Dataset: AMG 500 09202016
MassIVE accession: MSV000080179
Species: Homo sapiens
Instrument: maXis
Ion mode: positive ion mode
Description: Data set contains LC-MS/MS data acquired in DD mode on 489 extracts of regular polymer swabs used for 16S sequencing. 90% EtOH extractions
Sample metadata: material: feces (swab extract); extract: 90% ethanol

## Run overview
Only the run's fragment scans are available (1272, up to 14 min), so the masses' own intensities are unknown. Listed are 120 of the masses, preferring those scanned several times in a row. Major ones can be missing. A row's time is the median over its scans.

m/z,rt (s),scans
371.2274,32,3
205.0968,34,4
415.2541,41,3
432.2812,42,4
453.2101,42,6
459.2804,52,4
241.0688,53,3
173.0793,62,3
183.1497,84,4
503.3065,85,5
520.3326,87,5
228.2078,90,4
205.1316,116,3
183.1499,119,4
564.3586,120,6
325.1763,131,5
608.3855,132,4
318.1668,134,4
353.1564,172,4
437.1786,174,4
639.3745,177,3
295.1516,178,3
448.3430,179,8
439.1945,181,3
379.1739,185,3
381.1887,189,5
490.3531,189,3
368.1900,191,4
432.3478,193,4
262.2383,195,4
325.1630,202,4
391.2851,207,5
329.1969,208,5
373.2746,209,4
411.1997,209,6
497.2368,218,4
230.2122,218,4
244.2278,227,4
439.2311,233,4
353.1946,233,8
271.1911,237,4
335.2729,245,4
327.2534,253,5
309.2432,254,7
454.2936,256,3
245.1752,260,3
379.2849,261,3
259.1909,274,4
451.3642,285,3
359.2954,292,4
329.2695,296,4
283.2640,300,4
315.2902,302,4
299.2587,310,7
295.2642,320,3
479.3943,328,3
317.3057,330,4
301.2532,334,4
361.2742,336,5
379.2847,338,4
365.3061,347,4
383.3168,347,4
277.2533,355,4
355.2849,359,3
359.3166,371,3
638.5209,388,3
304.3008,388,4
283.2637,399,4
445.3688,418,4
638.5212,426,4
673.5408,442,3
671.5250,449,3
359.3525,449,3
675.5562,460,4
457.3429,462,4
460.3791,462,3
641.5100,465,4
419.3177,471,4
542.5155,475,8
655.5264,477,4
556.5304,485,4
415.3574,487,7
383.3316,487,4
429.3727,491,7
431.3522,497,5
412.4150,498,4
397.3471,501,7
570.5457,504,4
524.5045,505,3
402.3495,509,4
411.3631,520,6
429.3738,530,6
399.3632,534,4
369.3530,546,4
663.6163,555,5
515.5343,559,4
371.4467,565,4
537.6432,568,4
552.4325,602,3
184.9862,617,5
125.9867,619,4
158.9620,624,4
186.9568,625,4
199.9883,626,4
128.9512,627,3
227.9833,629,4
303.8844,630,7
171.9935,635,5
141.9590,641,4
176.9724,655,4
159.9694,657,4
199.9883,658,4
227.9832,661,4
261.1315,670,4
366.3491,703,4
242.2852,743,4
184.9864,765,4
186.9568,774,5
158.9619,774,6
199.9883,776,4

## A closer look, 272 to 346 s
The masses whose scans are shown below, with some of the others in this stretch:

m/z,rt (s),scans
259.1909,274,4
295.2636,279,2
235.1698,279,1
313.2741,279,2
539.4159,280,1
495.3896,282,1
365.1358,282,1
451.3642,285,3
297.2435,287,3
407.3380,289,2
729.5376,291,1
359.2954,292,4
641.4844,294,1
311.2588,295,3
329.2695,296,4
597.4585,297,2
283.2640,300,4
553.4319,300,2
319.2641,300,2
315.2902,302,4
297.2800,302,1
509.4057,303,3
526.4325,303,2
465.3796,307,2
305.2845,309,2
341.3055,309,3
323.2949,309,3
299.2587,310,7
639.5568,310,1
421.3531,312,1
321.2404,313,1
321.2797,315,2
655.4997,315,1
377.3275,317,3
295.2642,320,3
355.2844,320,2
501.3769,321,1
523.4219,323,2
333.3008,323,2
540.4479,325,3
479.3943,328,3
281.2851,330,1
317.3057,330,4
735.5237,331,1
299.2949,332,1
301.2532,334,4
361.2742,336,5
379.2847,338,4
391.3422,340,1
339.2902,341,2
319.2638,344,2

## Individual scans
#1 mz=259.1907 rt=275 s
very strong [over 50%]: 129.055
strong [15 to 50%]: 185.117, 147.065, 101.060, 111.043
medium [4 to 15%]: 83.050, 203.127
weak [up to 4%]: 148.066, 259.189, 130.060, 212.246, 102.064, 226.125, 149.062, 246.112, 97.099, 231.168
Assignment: C14H26O4, seen as [M+H]+. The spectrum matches dibutyladipate, CCCCOC(=O)CCCCC(=O)OCCCC (MSI level 2). (Fatty Acyls).
Peak formulas, by exact mass:
- m/z 83.050 C5H7O+ (loss of C9H20O3)
- m/z 101.060 C5H9O2+ (piece *C(=O)OCCCC)
- m/z 129.055 C6H9O3+ (loss of C8H18O)
- m/z 147.065 C6H11O4+ (loss of C8H16)
- m/z 185.117 C10H17O3+ (piece *C(=O)CCCCC(=O)OCCCC)
- m/z 203.127 C10H19O4+ (piece *OC(=O)CCCCC(=O)OCCCC)
- m/z 259.189 C14H27O4+ (precursor)

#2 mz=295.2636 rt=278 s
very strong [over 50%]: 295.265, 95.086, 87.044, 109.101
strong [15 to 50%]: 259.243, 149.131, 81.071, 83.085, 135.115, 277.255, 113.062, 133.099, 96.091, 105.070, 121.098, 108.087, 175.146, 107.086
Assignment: Ion formula C19H35O2+; adduct and structure open.
Peak formulas, by exact mass:
- m/z 81.071 C6H9+
- m/z 83.085 C6H11+
- m/z 87.044 C4H7O2+
- m/z 95.086 C7H11+
- m/z 105.070 C8H9+
- m/z 107.086 C8H11+ (loss of C11H24O2)
- m/z 109.101 C8H13+ (loss of C11H22O2)
- m/z 259.243 C19H31+ (loss of 2 H2O)
- m/z 295.265 C19H35O2+ (precursor)

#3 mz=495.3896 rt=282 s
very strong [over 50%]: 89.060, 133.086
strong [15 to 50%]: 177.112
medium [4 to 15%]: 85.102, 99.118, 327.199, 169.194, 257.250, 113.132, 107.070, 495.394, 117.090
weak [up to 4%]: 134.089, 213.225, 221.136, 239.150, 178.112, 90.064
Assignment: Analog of Laureth-5 (CCCCCCCCCCCCOCCOCCOCCOCCOCCO); mass difference +88.0524, +C4H8O2. (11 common, 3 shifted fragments) So [M+H]+ of C26H54O8. The formula is firmer than the structure.
Peak formulas, by exact mass:
- m/z 85.102 C6H13+
- m/z 89.060 C4H9O2+
- m/z 99.118 C7H15+
- m/z 113.132 C8H17+
- m/z 133.086 C6H13O3+
- m/z 177.112 C8H17O4+
- m/z 239.150 C10H23O6+
- m/z 257.250 C16H33O2+
- m/z 495.394 C26H55O8+ (precursor)

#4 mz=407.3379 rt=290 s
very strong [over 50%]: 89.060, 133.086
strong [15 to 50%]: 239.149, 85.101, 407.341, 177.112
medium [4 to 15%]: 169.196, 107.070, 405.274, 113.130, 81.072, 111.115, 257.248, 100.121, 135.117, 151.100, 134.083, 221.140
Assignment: Formula C22H46O6, ion [M+H]+. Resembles Laureth-5 (CCCCCCCCCCCCOCCOCCOCCOCCOCCO) but not peak for peak; possibly an isomer. Branching and double-bond position are not determined by this spectrum. Compound class: Organic oxygen compounds / Organooxygen compounds.
Peak formulas, by exact mass:
- m/z 85.101 C6H13+
- m/z 169.196 C12H25+
- m/z 239.149 C10H23O6+ (loss of C12H24)
- m/z 407.341 C22H47O6+ (precursor)

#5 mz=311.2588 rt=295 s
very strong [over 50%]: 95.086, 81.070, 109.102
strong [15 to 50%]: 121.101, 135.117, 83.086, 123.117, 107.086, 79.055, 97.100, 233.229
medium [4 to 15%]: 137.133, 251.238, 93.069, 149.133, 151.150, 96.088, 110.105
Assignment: Ion formula C19H35O3+; adduct and structure open. Likely class: Fatty Acyls.
Peak formulas, by exact mass:
- m/z 79.055 C6H7+
- m/z 81.070 C6H9+
- m/z 83.086 C6H11+
- m/z 95.086 C7H11+
- m/z 107.086 C8H11+
- m/z 109.102 C8H13+
- m/z 121.101 C9H13+ (loss of C10H22O3)
- m/z 123.117 C9H15+ (loss of C10H20O3)
- m/z 135.117 C10H15+ (loss of C9H20O3)
- m/z 137.133 C10H17+ (loss of C9H18O3)
- m/z 149.133 C11H17+ (loss of C8H18O3)
- m/z 151.150 C11H19+ (loss of C8H16O3)
- m/z 251.238 C17H31O+ (loss of C2H4O2)

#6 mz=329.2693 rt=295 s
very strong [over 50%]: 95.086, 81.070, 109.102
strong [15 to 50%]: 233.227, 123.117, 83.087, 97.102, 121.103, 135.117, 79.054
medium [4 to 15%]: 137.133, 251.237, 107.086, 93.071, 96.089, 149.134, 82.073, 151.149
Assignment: [M+H]+ of C19H36O4; a weak lead is Avocadene 1-acetate, C=CCCCCCCCCCCCC(O)CC(O)COC(C)=O or something close to it. Likely class: Fatty Acyls.
Peak formulas, by exact mass:
- m/z 79.054 C6H7+
- m/z 81.070 C6H9+
- m/z 83.087 C6H11+
- m/z 93.071 C7H9+
- m/z 95.086 C7H11+
- m/z 97.102 C7H13+
- m/z 107.086 C8H11+
- m/z 109.102 C8H13+
- m/z 123.117 C9H15+
- m/z 135.117 C10H15+
- m/z 137.133 C10H17+ (loss of C9H20O4)
- m/z 151.149 C11H19+ (loss of C8H18O4)
- m/z 233.227 C17H29+
- m/z 251.237 C17H31O+ (loss of C2H6O3)

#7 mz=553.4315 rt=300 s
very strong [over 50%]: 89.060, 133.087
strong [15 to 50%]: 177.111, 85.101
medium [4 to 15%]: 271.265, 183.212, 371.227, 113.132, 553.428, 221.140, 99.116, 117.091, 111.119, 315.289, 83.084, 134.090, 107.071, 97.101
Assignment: Ion C29H61O9+, likely [M+H]+ of C29H60O9; structure open. Likely class: Organooxygen compounds.
Peak formulas, by exact mass:
- m/z 85.101 C6H13+
- m/z 89.060 C4H9O2+
- m/z 97.101 C7H13+
- m/z 99.116 C7H15+
- m/z 107.071 C4H11O3+
- m/z 113.132 C8H17+
- m/z 117.091 C6H13O2+
- m/z 133.087 C6H13O3+
- m/z 183.212 C13H27+
- m/z 221.140 C10H21O5+
- m/z 271.265 C17H35O2+
- m/z 315.289 C19H39O3+
- m/z 371.227 C16H35O9+ (loss of C13H26)
- m/z 553.428 C29H61O9+ (precursor)
Possible structures for C29H60O9 [M+H]+ (probability):
- CCCCCCCCCCCCCOCCOCCOCCOCCOCCOCCOCCOCCO: 0.36
- CC(C)CCCCCCCCCCOCCOCCOCCOCCOCCOCCOCCOCCO: 0.05
- not listed: 0.59

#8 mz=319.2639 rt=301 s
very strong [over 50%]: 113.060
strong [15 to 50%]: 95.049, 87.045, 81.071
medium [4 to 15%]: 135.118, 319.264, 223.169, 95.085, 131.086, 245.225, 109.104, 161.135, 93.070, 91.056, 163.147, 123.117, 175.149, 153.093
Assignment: Ion formula C21H35O2+; adduct and structure open.
Peak formulas, by exact mass:
- m/z 81.071 C6H9+
- m/z 87.045 C4H7O2+
- m/z 93.070 C7H9+
- m/z 95.049 C6H7O+
- m/z 95.085 C7H11+
- m/z 113.060 C6H9O2+
- m/z 123.117 C9H15+ (loss of C12H20O2)
- m/z 131.086 C10H11+ (loss of C11H24O2)
- m/z 135.118 C10H15+ (loss of C11H20O2)
- m/z 175.149 C13H19+ (loss of C8H16O2)
- m/z 223.169 C14H23O2+ (loss of C7H12)
- m/z 319.264 C21H35O2+ (precursor)

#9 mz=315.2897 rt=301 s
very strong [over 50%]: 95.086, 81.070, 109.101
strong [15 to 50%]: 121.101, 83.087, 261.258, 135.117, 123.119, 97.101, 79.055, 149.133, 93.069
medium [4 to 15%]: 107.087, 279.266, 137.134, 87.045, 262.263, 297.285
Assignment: Ion C19H39O3+, likely [M+H]+ of C19H38O3; structure open.
Peak formulas, by exact mass:
- m/z 79.055 C6H7+
- m/z 81.070 C6H9+
- m/z 83.087 C6H11+
- m/z 87.045 C4H7O2+
- m/z 93.069 C7H9+
- m/z 95.086 C7H11+
- m/z 97.101 C7H13+
- m/z 109.101 C8H13+
- m/z 121.101 C9H13+
- m/z 135.117 C10H15+
- m/z 149.133 C11H17+
- m/z 261.258 C19H33+ (loss of 3 H2O)

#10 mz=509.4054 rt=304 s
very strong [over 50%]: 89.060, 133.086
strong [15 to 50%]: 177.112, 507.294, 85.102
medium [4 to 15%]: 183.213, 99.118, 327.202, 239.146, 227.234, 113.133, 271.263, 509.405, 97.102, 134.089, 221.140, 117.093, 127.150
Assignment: Ion C27H57O8+, likely [M+H]+ of C27H56O8; structure open. Likely class: Organooxygen compounds.
Peak formulas, by exact mass:
- m/z 85.102 C6H13+
- m/z 97.102 C7H13+
- m/z 99.118 C7H15+
- m/z 113.133 C8H17+
- m/z 271.263 C17H35O2+
- m/z 327.202 C14H31O8+ (loss of C13H26)
- m/z 509.405 C27H57O8+ (precursor)
Possible structures for C27H56O8 [M+H]+ (probability):
- CCCCCCCCCCCCCOCCOCCOCCOCCOCCOCCOCCO: 0.13
- CC(C)CCCCCCCCCCOCCOCCOCCOCCOCCOCCOCCO: 0.09
- not listed: 0.78

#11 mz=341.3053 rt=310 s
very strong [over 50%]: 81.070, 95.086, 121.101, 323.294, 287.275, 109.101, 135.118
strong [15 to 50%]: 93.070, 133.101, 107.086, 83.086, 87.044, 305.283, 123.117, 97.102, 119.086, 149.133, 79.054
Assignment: Ion C21H41O3+, likely [M+H]+ of C21H40O3; structure open.
Peak formulas, by exact mass:
- m/z 79.054 C6H7+
- m/z 81.070 C6H9+
- m/z 83.086 C6H11+
- m/z 87.044 C4H7O2+
- m/z 93.070 C7H9+
- m/z 95.086 C7H11+
- m/z 97.102 C7H13+
- m/z 107.086 C8H11+
- m/z 109.101 C8H13+
- m/z 119.086 C9H11+
- m/z 121.101 C9H13+
- m/z 123.117 C9H15+
- m/z 133.101 C10H13+
- m/z 135.118 C10H15+
- m/z 149.133 C11H17+
- m/z 287.275 C21H35+ (loss of 3 H2O)
- m/z 305.283 C21H37O+ (loss of 2 H2O)
- m/z 323.294 C21H39O2+ (loss of H2O)
Possible structures for C21H40O3 [M+H]+ (probability):
- henicosa-12,15-diene-1,2,4-triol, CCCCCC=CCC=CCCCCCCCC(O)CC(O)CO: 0.27
- henicosa-12,15-diene-1,2,3-triol, CCCCCC=CCC=CCCCCCCCCC(O)C(O)CO: 0.05
- not listed: 0.68

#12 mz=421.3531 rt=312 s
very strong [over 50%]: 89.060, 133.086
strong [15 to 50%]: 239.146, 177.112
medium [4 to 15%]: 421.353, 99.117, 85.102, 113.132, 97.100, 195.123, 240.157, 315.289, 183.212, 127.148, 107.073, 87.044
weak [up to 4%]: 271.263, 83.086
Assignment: Ion C23H49O6+, likely [M+H]+ of C23H48O6; structure open. Likely class: Organooxygen compounds.
Peak formulas, by exact mass:
- m/z 85.102 C6H13+
- m/z 87.044 C4H7O2+
- m/z 99.117 C7H15+
- m/z 113.132 C8H17+
- m/z 127.148 C9H19+
- m/z 183.212 C13H27+
- m/z 195.123 C8H19O5+
- m/z 315.289 C19H39O3+ (loss of C4H10O3)
- m/z 421.353 C23H49O6+ (precursor)
Possible structures for C23H48O6 [M+H]+ (probability):
- 2-[2-[2-[2-(2-tridecoxyethoxy)ethoxy]ethoxy]ethoxy]ethanol, CCCCCCCCCCCCCOCCOCCOCCOCCOCCO: 0.46
- CC(C)CC(C)CC(C)CC(C)COCCOCCOCCOCCOCCO: 0.04
- CC(C)CC(C)CCCC(C)CCOCCOCCOCCOCCOCCO: 0.03
- not listed: 0.47

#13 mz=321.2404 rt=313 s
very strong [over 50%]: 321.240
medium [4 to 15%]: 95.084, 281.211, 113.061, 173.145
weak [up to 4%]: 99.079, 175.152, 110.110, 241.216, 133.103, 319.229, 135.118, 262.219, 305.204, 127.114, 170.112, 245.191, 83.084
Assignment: Ion formula C18H34NaO3+; adduct and structure open. Another ion of the same compound would help confirm this.

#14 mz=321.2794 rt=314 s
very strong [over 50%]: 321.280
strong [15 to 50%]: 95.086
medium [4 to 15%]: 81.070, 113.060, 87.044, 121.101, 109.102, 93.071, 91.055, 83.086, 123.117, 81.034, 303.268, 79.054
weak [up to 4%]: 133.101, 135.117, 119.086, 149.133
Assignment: Ion formula C21H37O2+; adduct and structure open.
Peak formulas, by exact mass:
- m/z 79.054 C6H7+
- m/z 81.034 C5H5O+
- m/z 81.070 C6H9+
- m/z 83.086 C6H11+
- m/z 87.044 C4H7O2+
- m/z 91.055 C7H7+
- m/z 93.071 C7H9+
- m/z 95.086 C7H11+
- m/z 109.102 C8H13+
- m/z 113.060 C6H9O2+
- m/z 119.086 C9H11+
- m/z 121.101 C9H13+
- m/z 123.117 C9H15+ (loss of C12H22O2)
- m/z 133.101 C10H13+ (loss of C11H24O2)
- m/z 135.117 C10H15+ (loss of C11H22O2)
- m/z 149.133 C11H17+ (loss of C10H20O2)
- m/z 303.268 C21H35O+ (loss of H2O)
- m/z 321.280 C21H37O2+ (precursor)

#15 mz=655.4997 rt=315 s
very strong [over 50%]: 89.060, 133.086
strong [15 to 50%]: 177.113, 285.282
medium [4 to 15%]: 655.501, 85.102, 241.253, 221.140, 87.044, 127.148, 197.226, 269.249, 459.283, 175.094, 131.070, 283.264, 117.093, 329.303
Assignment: Ion C34H71O11+, likely [M+H]+ of C34H70O11; structure open. Likely class: Organooxygen compounds.
Peak formulas, by exact mass:
- m/z 85.102 C6H13+
- m/z 87.044 C4H7O2+
- m/z 89.060 C4H9O2+
- m/z 127.148 C9H19+
- m/z 131.070 C6H11O3+
- m/z 133.086 C6H13O3+
- m/z 177.113 C8H17O4+
- m/z 221.140 C10H21O5+
- m/z 241.253 C16H33O+
- m/z 269.249 C17H33O2+
- m/z 283.264 C18H35O2+
- m/z 459.283 C20H43O11+ (loss of C14H28)
- m/z 655.501 C34H71O11+ (precursor)
Possible structures for C34H70O11 [M+H]+ (probability):
- CCCCCCCCCCCCCCOCCOCCOCCOCCOCCOCCOCCOCCOCCOCCO: 0.47
- not listed: 0.53

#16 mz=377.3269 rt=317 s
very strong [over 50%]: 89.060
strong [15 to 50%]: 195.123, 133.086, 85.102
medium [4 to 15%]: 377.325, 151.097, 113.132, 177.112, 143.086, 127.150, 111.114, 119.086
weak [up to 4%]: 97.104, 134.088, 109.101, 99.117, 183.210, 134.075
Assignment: Ion C21H45O5+, likely [M+H]+ of C21H44O5; structure open. Likely class: Organooxygen compounds.
Peak formulas, by exact mass:
- m/z 85.102 C6H13+
- m/z 113.132 C8H17+
- m/z 119.086 C9H11+
- m/z 151.097 C6H15O4+
- m/z 195.123 C8H19O5+ (loss of C13H26)
- m/z 377.325 C21H45O5+ (precursor)
Possible structures for C21H44O5 [M+H]+ (probability):
- 2-[2-[2-(2-tridecoxyethoxy)ethoxy]ethoxy]ethanol, CCCCCCCCCCCCCOCCOCCOCCOCCO: 0.43
- 2-[2-[2-[2-(11-methyldodecoxy)ethoxy]ethoxy]ethoxy]ethanol, CC(C)CCCCCCCCCCOCCOCCOCCOCCO: 0.05
- not listed: 0.52

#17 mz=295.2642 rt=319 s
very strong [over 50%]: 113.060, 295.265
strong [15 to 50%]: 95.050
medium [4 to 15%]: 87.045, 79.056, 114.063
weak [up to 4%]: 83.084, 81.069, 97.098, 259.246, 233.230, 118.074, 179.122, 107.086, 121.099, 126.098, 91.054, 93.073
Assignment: Ion C19H35O2+, likely [M+H]+ of C19H34O2; structure open.
Peak formulas, by exact mass:
- m/z 87.045 C4H7O2+
- m/z 95.050 C6H7O+
- m/z 113.060 C6H9O2+ (loss of C13H26)
- m/z 295.265 C19H35O2+ (precursor)
Possible structures for C19H34O2 [M+H]+ (probability):
- tridecyl (2E,4E)-hexa-2,4-dienoate, CC=CC=CC(=O)OCCCCCCCCCCCCC: 0.14
- not listed: 0.86

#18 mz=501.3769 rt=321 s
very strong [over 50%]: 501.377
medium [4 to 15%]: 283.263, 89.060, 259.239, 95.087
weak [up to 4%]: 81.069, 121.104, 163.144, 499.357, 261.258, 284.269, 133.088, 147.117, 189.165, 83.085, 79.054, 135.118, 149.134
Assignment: Ion C26H54NaO7+, likely [M+Na]+ of C26H54O7; structure open. Another ion of the same compound would help confirm this.
Peak formulas, by exact mass:
- m/z 79.054 C6H7+
- m/z 81.069 C6H9+
- m/z 83.085 C6H11+
- m/z 95.087 C7H11+
- m/z 135.118 C10H15+
- m/z 147.117 C11H15+
- m/z 149.134 C11H17+
- m/z 189.165 C14H21+
- m/z 261.258 C19H33+
- m/z 283.263 C18H35O2+
- m/z 501.377 C26H54NaO7+ (precursor)

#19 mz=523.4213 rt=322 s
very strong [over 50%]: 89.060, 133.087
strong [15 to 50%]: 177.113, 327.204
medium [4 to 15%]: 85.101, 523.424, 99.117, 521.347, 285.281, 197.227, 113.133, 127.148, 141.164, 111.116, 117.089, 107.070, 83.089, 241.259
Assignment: Ion C28H59O8+, likely [M+H]+ of C28H58O8; structure open. Likely class: Organooxygen compounds.
Peak formulas, by exact mass:
- m/z 85.101 C6H13+
- m/z 99.117 C7H15+
- m/z 107.070 C4H11O3+
- m/z 113.133 C8H17+
- m/z 141.164 C10H21+
- m/z 197.227 C14H29+
- m/z 285.281 C18H37O2+
- m/z 327.204 C14H31O8+ (loss of C14H28)
- m/z 523.424 C28H59O8+ (precursor)

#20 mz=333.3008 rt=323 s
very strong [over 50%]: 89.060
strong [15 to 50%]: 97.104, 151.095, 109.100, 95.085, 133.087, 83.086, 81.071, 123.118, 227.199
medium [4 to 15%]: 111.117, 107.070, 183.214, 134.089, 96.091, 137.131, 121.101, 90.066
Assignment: Best ion formula, uncertain: C19H41O4+.
Peak formulas, by exact mass:
- m/z 81.071 C6H9+
- m/z 83.086 C6H11+
- m/z 95.085 C7H11+
- m/z 107.070 C4H11O3+
- m/z 111.117 C8H15+
- m/z 123.118 C9H15+
Possible structures for C19H40O4 [M+H]+ (probability):
- 2-[2-(2-tridecoxyethoxy)ethoxy]ethanol, CCCCCCCCCCCCCOCCOCCOCCO: 0.38
- not listed: 0.62

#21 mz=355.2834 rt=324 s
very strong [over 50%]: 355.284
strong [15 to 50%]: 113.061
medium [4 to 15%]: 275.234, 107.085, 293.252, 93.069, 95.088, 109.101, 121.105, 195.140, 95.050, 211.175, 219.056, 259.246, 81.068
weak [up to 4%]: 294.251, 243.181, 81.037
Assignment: Best ion formula, uncertain: C21H39O4+. A better scan would help confirm this.

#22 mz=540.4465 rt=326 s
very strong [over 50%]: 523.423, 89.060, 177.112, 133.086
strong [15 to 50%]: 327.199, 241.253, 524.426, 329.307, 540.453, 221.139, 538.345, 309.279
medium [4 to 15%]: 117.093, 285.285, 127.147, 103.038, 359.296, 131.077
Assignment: Elutes with scan 19, and the two masses fit one molecule, C28H58O8, as [M+H]+ there and [M+NH4]+ here. That would make the ion C28H62NO8+.
Peak formulas, by exact mass:
- m/z 103.038 C4H7O3+
- m/z 241.253 C16H33O+
- m/z 523.423 C28H59O8+ (loss of NH3)
- m/z 540.453 C28H62NO8+ (precursor)
Possible structures for C28H58O8 [M+NH4]+ (probability):
- CCCCCCCCCCCCCCOCCOCCOCCOCCOCCOCCOCCO: 0.52
- not listed: 0.48

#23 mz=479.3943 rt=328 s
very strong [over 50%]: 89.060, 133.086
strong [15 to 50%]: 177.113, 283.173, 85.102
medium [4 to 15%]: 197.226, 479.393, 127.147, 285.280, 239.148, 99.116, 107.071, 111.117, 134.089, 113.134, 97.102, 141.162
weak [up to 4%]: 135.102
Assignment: Ion C26H55O7+, likely [M+H]+ of C26H54O7; structure open. Likely class: Organooxygen compounds.
Peak formulas, by exact mass:
- m/z 85.102 C6H13+
- m/z 97.102 C7H13+
- m/z 107.071 C4H11O3+
- m/z 111.117 C8H15+
- m/z 113.134 C8H17+
- m/z 285.280 C18H37O2+ (loss of C8H18O5)
- m/z 479.393 C26H55O7+ (precursor)
Possible structures for C26H54O7 [M+H]+ (probability):
- 3,6,9,12,15,18-Hexaoxadotriacontan-1-ol, CCCCCCCCCCCCCCOCCOCCOCCOCCOCCOCCO: 0.47
- not listed: 0.53

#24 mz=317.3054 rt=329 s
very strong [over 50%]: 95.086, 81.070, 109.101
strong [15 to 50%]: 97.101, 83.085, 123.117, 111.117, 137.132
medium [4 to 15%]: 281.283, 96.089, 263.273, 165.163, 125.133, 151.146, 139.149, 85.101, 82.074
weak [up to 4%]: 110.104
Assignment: Ion C19H41O3+, likely [M+H]+ of C19H40O3; structure open. Likely class: Fatty Acyls.
Peak formulas, by exact mass:
- m/z 81.070 C6H9+
- m/z 83.085 C6H11+
- m/z 85.101 C6H13+
- m/z 95.086 C7H11+
- m/z 97.101 C7H13+
- m/z 109.101 C8H13+
- m/z 111.117 C8H15+
- m/z 123.117 C9H15+
- m/z 125.133 C9H17+
- m/z 137.132 C10H17+
- m/z 139.149 C10H19+
- m/z 263.273 C19H35+ (loss of 3 H2O)

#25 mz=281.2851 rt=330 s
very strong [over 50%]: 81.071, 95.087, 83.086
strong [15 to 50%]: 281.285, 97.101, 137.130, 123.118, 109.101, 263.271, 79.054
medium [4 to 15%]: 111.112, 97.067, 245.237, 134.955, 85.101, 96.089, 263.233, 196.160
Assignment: Appears at about the same time as scan 24, and together they fit one molecule, C19H40O3, as [M+H]+ there and [M+H-2H2O]+ here. The ion is then C19H37O+.
Peak formulas, by exact mass:
- m/z 79.054 C6H7+
- m/z 81.071 C6H9+
- m/z 83.086 C6H11+ (loss of C13H26O)
- m/z 85.101 C6H13+ (loss of C13H24O)
- m/z 95.087 C7H11+ (loss of C12H26O)
- m/z 97.101 C7H13+ (loss of C12H24O)
- m/z 109.101 C8H13+ (loss of C11H24O)
- m/z 123.118 C9H15+ (loss of C10H22O)
- m/z 281.285 C19H37O+ (precursor)

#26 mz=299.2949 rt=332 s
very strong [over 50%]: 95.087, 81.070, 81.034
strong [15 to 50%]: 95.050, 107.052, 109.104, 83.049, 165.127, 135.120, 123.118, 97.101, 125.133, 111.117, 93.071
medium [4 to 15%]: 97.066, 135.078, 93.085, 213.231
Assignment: Elutes with scan 24, and together they fit one molecule, C19H40O3, as [M+H]+ there and [M+H-H2O]+ here. The ion is then C19H39O2+.
Peak formulas, by exact mass:
- m/z 81.070 C6H9+
- m/z 83.049 C5H7O+
- m/z 93.071 C7H9+
- m/z 95.087 C7H11+
- m/z 97.066 C6H9O+
- m/z 97.101 C7H13+
- m/z 111.117 C8H15+ (loss of C11H24O2)
- m/z 123.118 C9H15+
- m/z 125.133 C9H17+ (loss of C10H22O2)

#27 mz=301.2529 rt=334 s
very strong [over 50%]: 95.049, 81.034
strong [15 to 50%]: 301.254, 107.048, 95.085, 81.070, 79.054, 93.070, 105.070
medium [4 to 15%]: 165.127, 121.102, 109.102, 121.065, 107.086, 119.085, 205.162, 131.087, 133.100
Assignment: Ion formula C21H33O+; adduct and structure open.
Peak formulas, by exact mass:
- m/z 79.054 C6H7+
- m/z 81.034 C5H5O+
- m/z 81.070 C6H9+
- m/z 93.070 C7H9+
- m/z 95.049 C6H7O+
- m/z 95.085 C7H11+
- m/z 105.070 C8H9+ (loss of C13H24O)
- m/z 107.086 C8H11+ (loss of C13H22O)
- m/z 109.102 C8H13+ (loss of C13H20O)
- m/z 121.065 C8H9O+ (loss of C13H24)
- m/z 121.102 C9H13+ (loss of C12H20O)
- m/z 165.127 C11H17O+ (loss of C10H16)
- m/z 301.254 C21H33O+ (precursor)
Possible structures for C21H32O [M+H]+ (probability):
- 2-[(1E,8Z,11Z)-heptadeca-1,8,11-trienyl]furan, CCCCCC=CCC=CCCCCCC=Cc1ccco1: 0.19
- not listed: 0.81

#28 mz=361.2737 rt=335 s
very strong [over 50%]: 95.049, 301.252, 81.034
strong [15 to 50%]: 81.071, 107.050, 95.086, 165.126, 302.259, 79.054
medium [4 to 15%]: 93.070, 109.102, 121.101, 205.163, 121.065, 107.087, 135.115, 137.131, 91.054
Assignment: Best ion formula, uncertain: C23H37O3+.
Peak formulas, by exact mass:
- m/z 79.054 C6H7+
- m/z 81.034 C5H5O+
- m/z 81.071 C6H9+
- m/z 91.054 C7H7+
- m/z 93.070 C7H9+
- m/z 95.049 C6H7O+
- m/z 95.086 C7H11+
- m/z 107.050 C7H7O+
- m/z 109.102 C8H13+
- m/z 121.065 C8H9O+
- m/z 121.101 C9H13+
- m/z 301.252 C21H33O+ (loss of C2H4O2)

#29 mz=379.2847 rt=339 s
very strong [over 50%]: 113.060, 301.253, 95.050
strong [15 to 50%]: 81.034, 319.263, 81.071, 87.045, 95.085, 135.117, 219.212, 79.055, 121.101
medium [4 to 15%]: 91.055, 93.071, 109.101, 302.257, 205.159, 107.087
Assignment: [M+H]+ of C23H38O4; a weak lead is Persenone A, CCCCCC=CCC=CCCCCCC=CC(=O)CC(O)COC(C)=O or something close to it.
Peak formulas, by exact mass:
- m/z 79.055 C6H7+
- m/z 81.034 C5H5O+
- m/z 81.071 C6H9+
- m/z 87.045 C4H7O2+
- m/z 91.055 C7H7+
- m/z 93.071 C7H9+
- m/z 95.050 C6H7O+
- m/z 95.085 C7H11+
- m/z 109.101 C8H13+
- m/z 113.060 C6H9O2+
- m/z 121.101 C9H13+
- m/z 135.117 C10H15+
- m/z 205.159 C14H21O+ (loss of C9H18O3)
- m/z 219.212 C16H27+ (loss of C7H12O4)
- m/z 301.253 C21H33O+ (loss of C2H6O3)
- m/z 319.263 C21H35O2+ (loss of C2H4O2)

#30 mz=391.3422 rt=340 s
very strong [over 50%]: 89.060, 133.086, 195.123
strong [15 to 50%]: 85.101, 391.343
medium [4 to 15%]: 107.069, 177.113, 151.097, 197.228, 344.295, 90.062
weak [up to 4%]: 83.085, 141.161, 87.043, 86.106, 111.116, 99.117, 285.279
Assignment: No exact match. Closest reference: 3,6,9,12-Tetraoxatetracosan-1-ol, CCCCCCCCCCCCOCCOCCOCCOCCO ([M+H]+ 363.3105), shifted by +28.0313 (+C2H4). (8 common, 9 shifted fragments) Formula C22H46O5, [M+H]+. The formula is firmer than the structure.
Peak formulas, by exact mass:
- m/z 85.101 C6H13+
- m/z 99.117 C7H15+
- m/z 111.116 C8H15+
- m/z 151.097 C6H15O4+
- m/z 195.123 C8H19O5+ (loss of C14H28)
- m/z 197.228 C14H29+ (loss of C8H18O5)
- m/z 285.279 C18H37O2+ (loss of C4H10O3)
- m/z 391.343 C22H47O5+ (precursor)

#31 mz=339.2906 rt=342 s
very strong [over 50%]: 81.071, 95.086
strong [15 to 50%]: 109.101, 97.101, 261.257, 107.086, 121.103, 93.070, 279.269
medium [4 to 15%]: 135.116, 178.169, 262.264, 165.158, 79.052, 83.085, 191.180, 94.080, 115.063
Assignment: Ion C21H39O3+, likely [M+H-H2O]+ of C21H40O4; structure open. Likely class: Glycerolipids.
Peak formulas, by exact mass:
- m/z 81.071 C6H9+
- m/z 83.085 C6H11+
- m/z 93.070 C7H9+
- m/z 95.086 C7H11+
- m/z 97.101 C7H13+
- m/z 107.086 C8H11+
- m/z 109.101 C8H13+
- m/z 191.180 C14H23+ (loss of C7H16O3)
- m/z 279.269 C19H35O+ (loss of C2H4O2)

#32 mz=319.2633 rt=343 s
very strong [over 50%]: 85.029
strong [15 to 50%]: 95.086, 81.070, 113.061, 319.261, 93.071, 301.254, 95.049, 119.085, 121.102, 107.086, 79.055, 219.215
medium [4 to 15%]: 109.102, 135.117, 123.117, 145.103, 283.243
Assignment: Ion formula C21H35O2+; adduct and structure open.
Peak formulas, by exact mass:
- m/z 79.055 C6H7+
- m/z 81.070 C6H9+
- m/z 85.029 C4H5O2+
- m/z 93.071 C7H9+
- m/z 95.049 C6H7O+
- m/z 95.086 C7H11+
- m/z 107.086 C8H11+
- m/z 109.102 C8H13+
- m/z 113.061 C6H9O2+
- m/z 121.102 C9H13+ (loss of C12H22O2)
- m/z 123.117 C9H15+ (loss of C12H20O2)
- m/z 135.117 C10H15+ (loss of C11H20O2)
- m/z 145.103 C11H13+ (loss of C10H22O2)
- m/z 283.243 C21H31+ (loss of 2 H2O)
- m/z 301.254 C21H33O+ (loss of H2O)
- m/z 319.261 C21H35O2+ (precursor)

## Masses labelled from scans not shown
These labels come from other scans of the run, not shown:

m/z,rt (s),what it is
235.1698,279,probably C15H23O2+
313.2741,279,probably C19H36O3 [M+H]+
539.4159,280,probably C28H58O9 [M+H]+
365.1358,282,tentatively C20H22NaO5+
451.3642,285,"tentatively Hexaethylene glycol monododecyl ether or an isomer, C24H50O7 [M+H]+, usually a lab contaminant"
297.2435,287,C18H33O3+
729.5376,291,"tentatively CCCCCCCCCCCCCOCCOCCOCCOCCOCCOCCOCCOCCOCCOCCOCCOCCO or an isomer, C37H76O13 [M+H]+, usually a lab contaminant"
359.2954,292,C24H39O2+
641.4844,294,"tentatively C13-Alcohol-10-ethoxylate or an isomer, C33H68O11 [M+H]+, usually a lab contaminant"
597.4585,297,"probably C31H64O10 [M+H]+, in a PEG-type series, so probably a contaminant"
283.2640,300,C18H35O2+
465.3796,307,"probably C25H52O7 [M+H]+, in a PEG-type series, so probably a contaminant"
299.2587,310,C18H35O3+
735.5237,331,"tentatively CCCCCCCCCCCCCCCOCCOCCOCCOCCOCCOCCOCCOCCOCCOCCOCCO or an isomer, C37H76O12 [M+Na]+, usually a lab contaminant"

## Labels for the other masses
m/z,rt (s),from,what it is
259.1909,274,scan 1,"putatively dibutyladipate, C14H26O4 [M+H]+, usually a lab contaminant"
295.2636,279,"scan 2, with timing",probably [M+H-H2O]+ of the molecule that gives 313.2741 (C19H36O3)
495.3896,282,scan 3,probably C26H54O8 [M+H]+
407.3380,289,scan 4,"tentatively Laureth-5 or an isomer, C22H46O6 [M+H]+, usually a lab contaminant"
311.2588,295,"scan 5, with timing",probably [M+H-H2O]+ of the molecule that gives 329.2695 (tentatively Avocadene 1-acetate or an isomer)
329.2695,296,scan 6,"tentatively Avocadene 1-acetate or an isomer, C19H36O4 [M+H]+"
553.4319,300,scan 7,"probably C29H60O9 [M+H]+, in a PEG-type series, so probably a contaminant"
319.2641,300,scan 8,C21H35O2+
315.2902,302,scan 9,probably C19H38O3 [M+H]+
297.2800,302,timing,probably [M+H-H2O]+ of the molecule that gives 315.2902 (C19H38O3)
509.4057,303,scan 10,"probably C27H56O8 [M+H]+, in a PEG-type series, so probably a contaminant"
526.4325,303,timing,"probably [M+NH4]+ of the molecule that gives 509.4057 (C27H56O8), in a PEG-type series, so probably a contaminant"
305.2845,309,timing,probably [M+H-2H2O]+ of the molecule that gives 341.3055 (C21H40O3)
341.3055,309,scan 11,probably C21H40O3 [M+H]+
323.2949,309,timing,probably [M+H-H2O]+ of the molecule that gives 341.3055 (C21H40O3)
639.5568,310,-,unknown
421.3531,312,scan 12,"probably C23H48O6 [M+H]+, in a PEG-type series, so probably a contaminant"
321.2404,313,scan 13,probably C18H34NaO3+
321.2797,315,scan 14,C21H37O2+
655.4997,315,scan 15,probably C34H70O11 [M+H]+
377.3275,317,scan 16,"probably C21H44O5 [M+H]+, in a PEG-type series, so probably a contaminant"
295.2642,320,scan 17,"probably C19H34O2 [M+H]+, in a PEG-type series, so probably a contaminant"
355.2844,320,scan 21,tentatively C21H39O4+
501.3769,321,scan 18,probably C26H54O7 [M+Na]+
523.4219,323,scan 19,probably C28H58O8 [M+H]+
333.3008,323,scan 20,"tentatively C19H41O4+, in a PEG-type series, so probably a contaminant"
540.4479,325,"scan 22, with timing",probably [M+NH4]+ of the molecule that gives 523.4219 (C28H58O8)
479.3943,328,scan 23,probably C26H54O7 [M+H]+
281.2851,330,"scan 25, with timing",probably [M+H-2H2O]+ of the molecule that gives 317.3057 (C19H40O3)
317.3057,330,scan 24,probably C19H40O3 [M+H]+
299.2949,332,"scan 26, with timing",probably [M+H-H2O]+ of the molecule that gives 317.3057 (C19H40O3)
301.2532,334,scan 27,C21H33O+
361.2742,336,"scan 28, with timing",probably [M+H-H2O]+ of the molecule that gives 379.2847 (tentatively Persenone A or an isomer)
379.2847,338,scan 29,"tentatively Persenone A or an isomer, C23H38O4 [M+H]+"
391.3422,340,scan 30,probably C22H46O5 [M+H]+
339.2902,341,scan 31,"probably C21H40O4 [M+H-H2O]+, in a PEG-type series, so probably a contaminant"
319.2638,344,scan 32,C21H35O2+

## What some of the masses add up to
- At 279 s, 2 masses probably come from one molecule, C19H36O3: 313.2741 [M+H]+ and 295.2636 [M+H-H2O]+.
- At 296 s, 2 masses probably come from one molecule, tentatively Avocadene 1-acetate or an isomer (C19H36O4): 329.2695 [M+H]+ and 311.2588 [M+H-H2O]+.
- At 302 s, 2 masses probably come from one molecule, C19H38O3: 315.2902 [M+H]+ and 297.2800 [M+H-H2O]+.
- At 303 s, 2 masses probably come from one molecule, C27H56O8, in a PEG-type series, so probably a contaminant: 509.4057 [M+H]+ and 526.4325 [M+NH4]+.
- At 309 s, 3 masses probably come from one molecule, C21H40O3: 341.3055 [M+H]+, 323.2949 [M+H-H2O]+ and 305.2845 [M+H-2H2O]+.
- At 323 s, 2 masses probably come from one molecule, C28H58O8: 523.4219 [M+H]+ and 540.4479 [M+NH4]+.
- At 330 s, 3 masses probably come from one molecule, C19H40O3: 317.3057 [M+H]+, 299.2949 [M+H-H2O]+ and 281.2851 [M+H-2H2O]+.
- At 338 s, 2 masses probably come from one molecule, tentatively Persenone A or an isomer (C23H38O4): 379.2847 [M+H]+ and 361.2742 [M+H-H2O]+.